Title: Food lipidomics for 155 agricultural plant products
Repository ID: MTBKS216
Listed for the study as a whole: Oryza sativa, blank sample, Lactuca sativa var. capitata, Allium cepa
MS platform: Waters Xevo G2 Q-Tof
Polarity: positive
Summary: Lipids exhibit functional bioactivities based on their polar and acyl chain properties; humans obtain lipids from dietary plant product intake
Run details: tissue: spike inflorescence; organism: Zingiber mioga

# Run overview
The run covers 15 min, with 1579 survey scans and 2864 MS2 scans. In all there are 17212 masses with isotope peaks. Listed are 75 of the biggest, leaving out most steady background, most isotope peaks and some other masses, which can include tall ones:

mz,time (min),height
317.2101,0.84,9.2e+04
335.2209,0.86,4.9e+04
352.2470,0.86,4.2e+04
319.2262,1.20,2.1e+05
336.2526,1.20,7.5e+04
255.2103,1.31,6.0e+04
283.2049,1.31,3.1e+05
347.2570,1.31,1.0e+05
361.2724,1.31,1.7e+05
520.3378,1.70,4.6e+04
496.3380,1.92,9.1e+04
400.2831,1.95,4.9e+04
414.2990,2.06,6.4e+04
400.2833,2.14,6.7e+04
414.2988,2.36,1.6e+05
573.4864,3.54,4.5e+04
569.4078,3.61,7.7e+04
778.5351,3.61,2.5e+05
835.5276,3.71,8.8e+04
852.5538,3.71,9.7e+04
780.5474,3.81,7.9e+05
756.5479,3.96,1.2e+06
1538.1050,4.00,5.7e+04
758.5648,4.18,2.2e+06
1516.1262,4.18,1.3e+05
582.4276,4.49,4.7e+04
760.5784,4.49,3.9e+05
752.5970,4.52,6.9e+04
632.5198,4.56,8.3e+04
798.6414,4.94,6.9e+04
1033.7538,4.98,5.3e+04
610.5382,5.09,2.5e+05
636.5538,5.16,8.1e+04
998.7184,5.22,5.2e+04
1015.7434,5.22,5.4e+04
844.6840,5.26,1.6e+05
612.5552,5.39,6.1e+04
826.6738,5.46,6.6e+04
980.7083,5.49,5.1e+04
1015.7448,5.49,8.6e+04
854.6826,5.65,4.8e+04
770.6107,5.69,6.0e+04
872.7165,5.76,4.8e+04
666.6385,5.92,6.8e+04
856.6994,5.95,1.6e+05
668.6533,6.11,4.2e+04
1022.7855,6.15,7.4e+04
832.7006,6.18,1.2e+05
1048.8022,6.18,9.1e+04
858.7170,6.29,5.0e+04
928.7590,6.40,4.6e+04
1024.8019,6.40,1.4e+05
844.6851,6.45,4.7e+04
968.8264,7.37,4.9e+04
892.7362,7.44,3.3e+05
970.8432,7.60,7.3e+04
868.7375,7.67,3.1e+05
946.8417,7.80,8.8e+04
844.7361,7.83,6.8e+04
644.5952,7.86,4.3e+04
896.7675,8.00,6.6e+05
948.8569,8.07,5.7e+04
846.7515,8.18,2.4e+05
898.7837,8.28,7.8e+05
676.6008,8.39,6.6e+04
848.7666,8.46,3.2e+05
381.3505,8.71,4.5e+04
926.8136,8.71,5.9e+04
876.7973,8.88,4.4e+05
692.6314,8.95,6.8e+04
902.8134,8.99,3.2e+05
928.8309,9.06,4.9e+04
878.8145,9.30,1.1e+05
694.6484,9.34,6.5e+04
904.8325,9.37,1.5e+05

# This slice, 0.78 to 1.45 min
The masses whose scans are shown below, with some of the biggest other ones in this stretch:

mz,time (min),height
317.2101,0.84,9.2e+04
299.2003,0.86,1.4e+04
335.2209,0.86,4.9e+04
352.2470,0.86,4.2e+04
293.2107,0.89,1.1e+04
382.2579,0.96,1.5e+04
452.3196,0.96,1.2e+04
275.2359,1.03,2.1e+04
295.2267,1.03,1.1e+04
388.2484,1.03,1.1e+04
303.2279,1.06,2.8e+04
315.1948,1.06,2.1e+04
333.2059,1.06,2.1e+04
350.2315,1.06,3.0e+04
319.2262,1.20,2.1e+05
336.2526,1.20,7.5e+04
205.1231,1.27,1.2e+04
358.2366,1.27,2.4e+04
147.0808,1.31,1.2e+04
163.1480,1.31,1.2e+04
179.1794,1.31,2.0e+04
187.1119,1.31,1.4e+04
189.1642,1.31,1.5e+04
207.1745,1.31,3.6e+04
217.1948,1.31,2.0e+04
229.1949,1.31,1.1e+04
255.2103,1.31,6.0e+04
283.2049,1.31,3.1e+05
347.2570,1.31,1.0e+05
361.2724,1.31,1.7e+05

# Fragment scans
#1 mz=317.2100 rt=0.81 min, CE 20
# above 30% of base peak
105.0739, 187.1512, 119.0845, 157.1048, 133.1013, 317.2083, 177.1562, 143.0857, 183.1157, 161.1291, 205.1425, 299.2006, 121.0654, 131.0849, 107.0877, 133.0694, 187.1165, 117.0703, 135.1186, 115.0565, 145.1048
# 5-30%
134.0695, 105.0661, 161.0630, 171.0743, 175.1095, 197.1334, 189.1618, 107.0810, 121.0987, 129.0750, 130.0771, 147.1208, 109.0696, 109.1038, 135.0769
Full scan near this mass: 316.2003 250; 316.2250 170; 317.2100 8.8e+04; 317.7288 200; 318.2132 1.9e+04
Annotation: Mass differences fit H2O to 299.2006. Small ions: 143.0857 C11H11+, 133.1013 C10H13+, 131.0849 C10H11+, 121.0654 C8H9O+, 117.0703 C9H9+, 107.0810 C3H11N2O2+. No confident formula. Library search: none.

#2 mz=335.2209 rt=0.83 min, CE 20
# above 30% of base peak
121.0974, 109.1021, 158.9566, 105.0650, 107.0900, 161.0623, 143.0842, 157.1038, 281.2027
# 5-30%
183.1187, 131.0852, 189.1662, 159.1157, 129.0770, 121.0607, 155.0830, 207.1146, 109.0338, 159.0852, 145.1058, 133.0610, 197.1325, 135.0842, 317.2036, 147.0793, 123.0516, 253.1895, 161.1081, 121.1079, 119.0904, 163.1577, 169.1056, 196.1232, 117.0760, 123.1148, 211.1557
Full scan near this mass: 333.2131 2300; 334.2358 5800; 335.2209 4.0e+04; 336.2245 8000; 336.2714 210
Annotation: Ion formula C20H31O4+; adduct and structure open. Much of the strong signal is not assigned to this ion.

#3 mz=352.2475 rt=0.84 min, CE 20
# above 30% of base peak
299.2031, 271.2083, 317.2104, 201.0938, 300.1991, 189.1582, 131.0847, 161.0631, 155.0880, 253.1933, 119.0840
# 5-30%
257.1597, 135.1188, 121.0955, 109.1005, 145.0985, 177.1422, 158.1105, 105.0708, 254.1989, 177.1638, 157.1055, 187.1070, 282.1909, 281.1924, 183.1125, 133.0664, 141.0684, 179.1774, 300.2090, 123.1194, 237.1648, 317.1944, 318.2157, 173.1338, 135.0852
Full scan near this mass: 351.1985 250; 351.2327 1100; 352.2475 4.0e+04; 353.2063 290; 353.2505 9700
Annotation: Ion formula C20H34NO4+; adduct and structure open. A better scan would help confirm this. Much of the strong signal is not assigned to this ion.

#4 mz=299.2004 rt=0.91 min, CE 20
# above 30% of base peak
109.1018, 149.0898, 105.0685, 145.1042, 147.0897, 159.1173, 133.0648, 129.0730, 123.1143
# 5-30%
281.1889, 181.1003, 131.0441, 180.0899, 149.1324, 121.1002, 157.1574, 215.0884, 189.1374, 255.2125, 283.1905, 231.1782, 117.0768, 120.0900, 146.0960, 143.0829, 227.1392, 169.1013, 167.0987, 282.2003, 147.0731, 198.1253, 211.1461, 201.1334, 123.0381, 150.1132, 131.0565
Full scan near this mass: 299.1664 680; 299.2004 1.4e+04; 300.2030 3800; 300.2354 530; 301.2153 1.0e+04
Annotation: Best ion formula, uncertain: C20H27O2+. Much of the strong signal is not assigned to this ion.

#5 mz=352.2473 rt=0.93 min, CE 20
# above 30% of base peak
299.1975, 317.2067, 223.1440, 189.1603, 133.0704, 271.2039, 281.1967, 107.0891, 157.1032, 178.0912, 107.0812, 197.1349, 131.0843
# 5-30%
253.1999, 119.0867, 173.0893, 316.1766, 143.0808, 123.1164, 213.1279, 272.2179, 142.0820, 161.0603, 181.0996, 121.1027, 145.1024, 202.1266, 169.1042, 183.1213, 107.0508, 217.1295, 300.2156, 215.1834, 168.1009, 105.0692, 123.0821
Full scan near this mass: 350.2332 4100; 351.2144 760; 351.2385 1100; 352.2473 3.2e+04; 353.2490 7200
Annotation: Ion formula C20H34NO4+; adduct and structure open. A better scan would help confirm this. Much of the strong signal is not assigned to this ion.

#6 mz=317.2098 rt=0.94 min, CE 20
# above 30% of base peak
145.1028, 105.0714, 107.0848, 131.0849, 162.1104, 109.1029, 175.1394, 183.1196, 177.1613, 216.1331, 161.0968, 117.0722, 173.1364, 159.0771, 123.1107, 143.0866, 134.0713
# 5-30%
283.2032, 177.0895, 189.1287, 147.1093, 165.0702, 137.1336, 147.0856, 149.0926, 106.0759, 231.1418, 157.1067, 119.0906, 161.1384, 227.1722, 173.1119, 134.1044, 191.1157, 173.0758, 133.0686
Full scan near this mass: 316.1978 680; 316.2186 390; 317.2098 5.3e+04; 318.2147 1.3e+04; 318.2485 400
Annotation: Ion formula C20H29O3+; adduct and structure open. A better scan would help confirm this. Much of the strong signal is not assigned to this ion.

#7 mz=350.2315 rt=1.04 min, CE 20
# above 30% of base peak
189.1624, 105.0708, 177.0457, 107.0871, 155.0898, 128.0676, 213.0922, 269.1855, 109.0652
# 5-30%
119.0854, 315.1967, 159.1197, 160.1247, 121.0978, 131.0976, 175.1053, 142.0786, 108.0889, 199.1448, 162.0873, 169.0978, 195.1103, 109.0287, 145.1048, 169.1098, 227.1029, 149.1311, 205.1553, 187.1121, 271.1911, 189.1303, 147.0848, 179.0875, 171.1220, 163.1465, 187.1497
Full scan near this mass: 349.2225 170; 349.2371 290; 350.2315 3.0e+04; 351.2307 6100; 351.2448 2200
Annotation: Best ion formula, uncertain: C20H32NO4+. Much of the strong signal is not assigned to this ion.

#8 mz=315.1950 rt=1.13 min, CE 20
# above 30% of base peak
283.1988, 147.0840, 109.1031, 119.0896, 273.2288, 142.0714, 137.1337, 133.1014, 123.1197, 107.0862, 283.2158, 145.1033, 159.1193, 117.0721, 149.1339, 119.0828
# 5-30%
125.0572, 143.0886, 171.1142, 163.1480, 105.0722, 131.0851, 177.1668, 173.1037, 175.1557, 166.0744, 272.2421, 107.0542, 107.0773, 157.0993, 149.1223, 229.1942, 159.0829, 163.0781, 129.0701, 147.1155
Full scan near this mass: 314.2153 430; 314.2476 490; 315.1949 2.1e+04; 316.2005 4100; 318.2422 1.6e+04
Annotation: Ion formula C20H27O3+; adduct and structure open. Much of the strong signal is not assigned to this ion.

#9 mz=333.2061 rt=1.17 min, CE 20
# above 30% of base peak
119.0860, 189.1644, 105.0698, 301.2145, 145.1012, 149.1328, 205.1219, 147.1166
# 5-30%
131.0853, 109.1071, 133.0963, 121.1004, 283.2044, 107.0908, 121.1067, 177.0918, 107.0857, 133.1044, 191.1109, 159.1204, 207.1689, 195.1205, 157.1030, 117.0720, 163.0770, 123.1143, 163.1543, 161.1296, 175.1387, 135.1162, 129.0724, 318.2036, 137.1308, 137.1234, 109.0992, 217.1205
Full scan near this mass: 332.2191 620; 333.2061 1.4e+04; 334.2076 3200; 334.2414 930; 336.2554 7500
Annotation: Likely formula C20H28O4 ([M+H]+, ion C20H29O4+).
Peaks: 205.1219: C13H17O2+ | 189.1644: C14H21+ | 177.0918: C11H13O2+ | 149.1328: C11H17+ | 147.1166: C11H15+ | 145.1012: C11H13+ | 135.1162: C10H15+ | 131.0853: C10H11+ | 121.1004: C9H13+ | 119.0860: C9H11+ | 107.0857: C8H11+ | 105.0698: C8H9+

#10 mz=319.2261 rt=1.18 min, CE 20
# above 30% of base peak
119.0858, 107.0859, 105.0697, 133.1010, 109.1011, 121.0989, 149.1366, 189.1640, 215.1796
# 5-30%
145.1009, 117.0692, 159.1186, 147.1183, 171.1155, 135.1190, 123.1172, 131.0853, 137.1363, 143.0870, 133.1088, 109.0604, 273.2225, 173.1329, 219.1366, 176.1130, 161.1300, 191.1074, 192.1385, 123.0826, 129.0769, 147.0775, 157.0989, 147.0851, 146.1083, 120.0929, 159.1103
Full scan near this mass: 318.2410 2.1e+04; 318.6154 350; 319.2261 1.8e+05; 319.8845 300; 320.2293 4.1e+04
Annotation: Ion formula C20H31O3+; adduct and structure open.
Peaks: 273.2225: C19H29O+ (loss of CH2O2) | 215.1796: C16H23+ | 191.1074: C12H15O2+ | 189.1640: C14H21+ | 173.1329: C13H17+ | 146.1083: C11H14+• | 145.1009: C11H13+ | 133.1010: C10H13+ | 131.0853: C10H11+ | 123.1172: C9H15+ | 120.0929: C9H12+• | 119.0858: C9H11+ | 117.0692: C9H9+ | 109.1011: C8H13+ | 107.0859: C8H11+ | 105.0697: C8H9+

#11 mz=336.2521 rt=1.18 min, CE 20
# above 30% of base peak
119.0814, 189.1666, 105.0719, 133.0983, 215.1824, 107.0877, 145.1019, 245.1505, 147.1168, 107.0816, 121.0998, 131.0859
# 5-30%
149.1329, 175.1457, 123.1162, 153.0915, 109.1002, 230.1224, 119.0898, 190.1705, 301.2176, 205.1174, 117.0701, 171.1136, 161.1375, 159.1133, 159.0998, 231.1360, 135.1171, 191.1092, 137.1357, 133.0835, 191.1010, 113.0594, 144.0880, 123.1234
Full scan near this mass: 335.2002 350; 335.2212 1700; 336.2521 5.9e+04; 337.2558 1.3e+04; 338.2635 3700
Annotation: Ion formula C20H34NO3+; adduct and structure open. Much of the strong signal is not assigned to this ion.

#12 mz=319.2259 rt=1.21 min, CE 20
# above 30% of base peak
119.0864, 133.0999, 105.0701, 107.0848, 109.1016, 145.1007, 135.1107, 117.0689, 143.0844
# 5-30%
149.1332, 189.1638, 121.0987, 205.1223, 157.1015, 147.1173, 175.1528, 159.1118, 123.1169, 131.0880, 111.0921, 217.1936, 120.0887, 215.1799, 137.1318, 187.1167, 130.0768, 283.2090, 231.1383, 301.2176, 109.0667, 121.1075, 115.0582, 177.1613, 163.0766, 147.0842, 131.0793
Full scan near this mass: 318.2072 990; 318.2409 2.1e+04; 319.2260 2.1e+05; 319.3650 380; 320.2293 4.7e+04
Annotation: Ion formula C20H31O3+; adduct and structure open.
Peaks: 301.2176: C20H29O2+ (loss of H2O) | 231.1383: C15H19O2+ (loss of C5H12O) | 215.1799: C16H23+ | 205.1223: C13H17O2+ | 189.1638: C14H21+ | 157.1015: C12H13+ | 149.1332: C11H17+ | 147.1173: C11H15+ | 145.1007: C11H13+ | 137.1318: C10H17+ | 130.0768: C10H10+• | 123.1169: C9H15+ | 119.0864: C9H11+ | 109.1016: C8H13+ | 107.0848: C8H11+ | 105.0701: C8H9+

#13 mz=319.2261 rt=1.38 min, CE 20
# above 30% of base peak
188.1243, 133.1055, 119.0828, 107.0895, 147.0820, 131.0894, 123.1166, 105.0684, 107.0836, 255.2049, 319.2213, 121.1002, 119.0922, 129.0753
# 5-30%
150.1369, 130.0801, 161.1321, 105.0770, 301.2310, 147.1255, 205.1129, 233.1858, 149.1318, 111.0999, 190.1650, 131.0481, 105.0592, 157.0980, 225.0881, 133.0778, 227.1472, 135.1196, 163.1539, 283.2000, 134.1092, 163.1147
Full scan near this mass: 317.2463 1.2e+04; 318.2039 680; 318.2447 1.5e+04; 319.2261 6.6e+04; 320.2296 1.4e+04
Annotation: Small ions: 161.1321 C12H17+, 149.1318 C11H17+, 123.1166 C9H15+. No confident formula. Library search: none.

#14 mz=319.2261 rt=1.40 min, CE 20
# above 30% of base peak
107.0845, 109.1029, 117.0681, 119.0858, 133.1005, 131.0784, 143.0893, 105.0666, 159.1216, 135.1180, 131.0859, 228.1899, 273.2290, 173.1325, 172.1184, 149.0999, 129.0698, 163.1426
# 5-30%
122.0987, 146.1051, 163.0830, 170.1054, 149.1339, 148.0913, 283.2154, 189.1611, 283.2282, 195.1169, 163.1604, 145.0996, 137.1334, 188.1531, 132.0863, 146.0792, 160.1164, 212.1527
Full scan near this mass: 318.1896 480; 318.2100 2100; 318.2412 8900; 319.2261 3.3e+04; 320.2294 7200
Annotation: Ion formula C20H31O3+; adduct and structure open. Much of the strong signal is not assigned to this ion.

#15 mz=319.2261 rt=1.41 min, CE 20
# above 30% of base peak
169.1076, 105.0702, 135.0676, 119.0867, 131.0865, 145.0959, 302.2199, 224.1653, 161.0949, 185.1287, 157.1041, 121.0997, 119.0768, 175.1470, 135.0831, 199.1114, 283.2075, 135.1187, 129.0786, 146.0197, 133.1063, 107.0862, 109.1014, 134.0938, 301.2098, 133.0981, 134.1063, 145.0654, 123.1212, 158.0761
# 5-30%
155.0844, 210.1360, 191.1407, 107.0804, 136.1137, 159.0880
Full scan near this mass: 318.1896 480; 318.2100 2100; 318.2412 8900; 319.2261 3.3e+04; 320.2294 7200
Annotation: Best ion formula, uncertain: C20H31O3+. A better scan would help confirm this. Much of the strong signal is not assigned to this ion.

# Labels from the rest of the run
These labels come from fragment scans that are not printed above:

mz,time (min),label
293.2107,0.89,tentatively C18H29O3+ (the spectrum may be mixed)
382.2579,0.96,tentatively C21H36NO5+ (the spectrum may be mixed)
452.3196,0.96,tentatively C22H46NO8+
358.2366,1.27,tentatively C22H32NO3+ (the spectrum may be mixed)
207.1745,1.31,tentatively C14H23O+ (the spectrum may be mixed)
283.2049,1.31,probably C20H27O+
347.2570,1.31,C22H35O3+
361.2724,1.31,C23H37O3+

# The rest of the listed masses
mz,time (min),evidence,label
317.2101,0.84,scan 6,probably C20H29O3+ (the spectrum may be mixed)
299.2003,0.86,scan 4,tentatively C20H27O2+ (the spectrum may be mixed)
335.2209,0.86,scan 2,probably C20H31O4+ (the spectrum may be mixed)
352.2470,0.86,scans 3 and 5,probably C20H34NO4+ (the spectrum may be mixed)
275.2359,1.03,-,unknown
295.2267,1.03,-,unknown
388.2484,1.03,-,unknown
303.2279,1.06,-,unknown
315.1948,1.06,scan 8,probably C20H27O3+ (the spectrum may be mixed)
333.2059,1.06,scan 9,probably C20H28O4 [M+H]+
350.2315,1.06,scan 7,tentatively C20H32NO4+ (the spectrum may be mixed)
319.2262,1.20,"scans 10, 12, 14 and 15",C20H31O3+
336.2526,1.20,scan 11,probably C20H34NO3+ (the spectrum may be mixed)
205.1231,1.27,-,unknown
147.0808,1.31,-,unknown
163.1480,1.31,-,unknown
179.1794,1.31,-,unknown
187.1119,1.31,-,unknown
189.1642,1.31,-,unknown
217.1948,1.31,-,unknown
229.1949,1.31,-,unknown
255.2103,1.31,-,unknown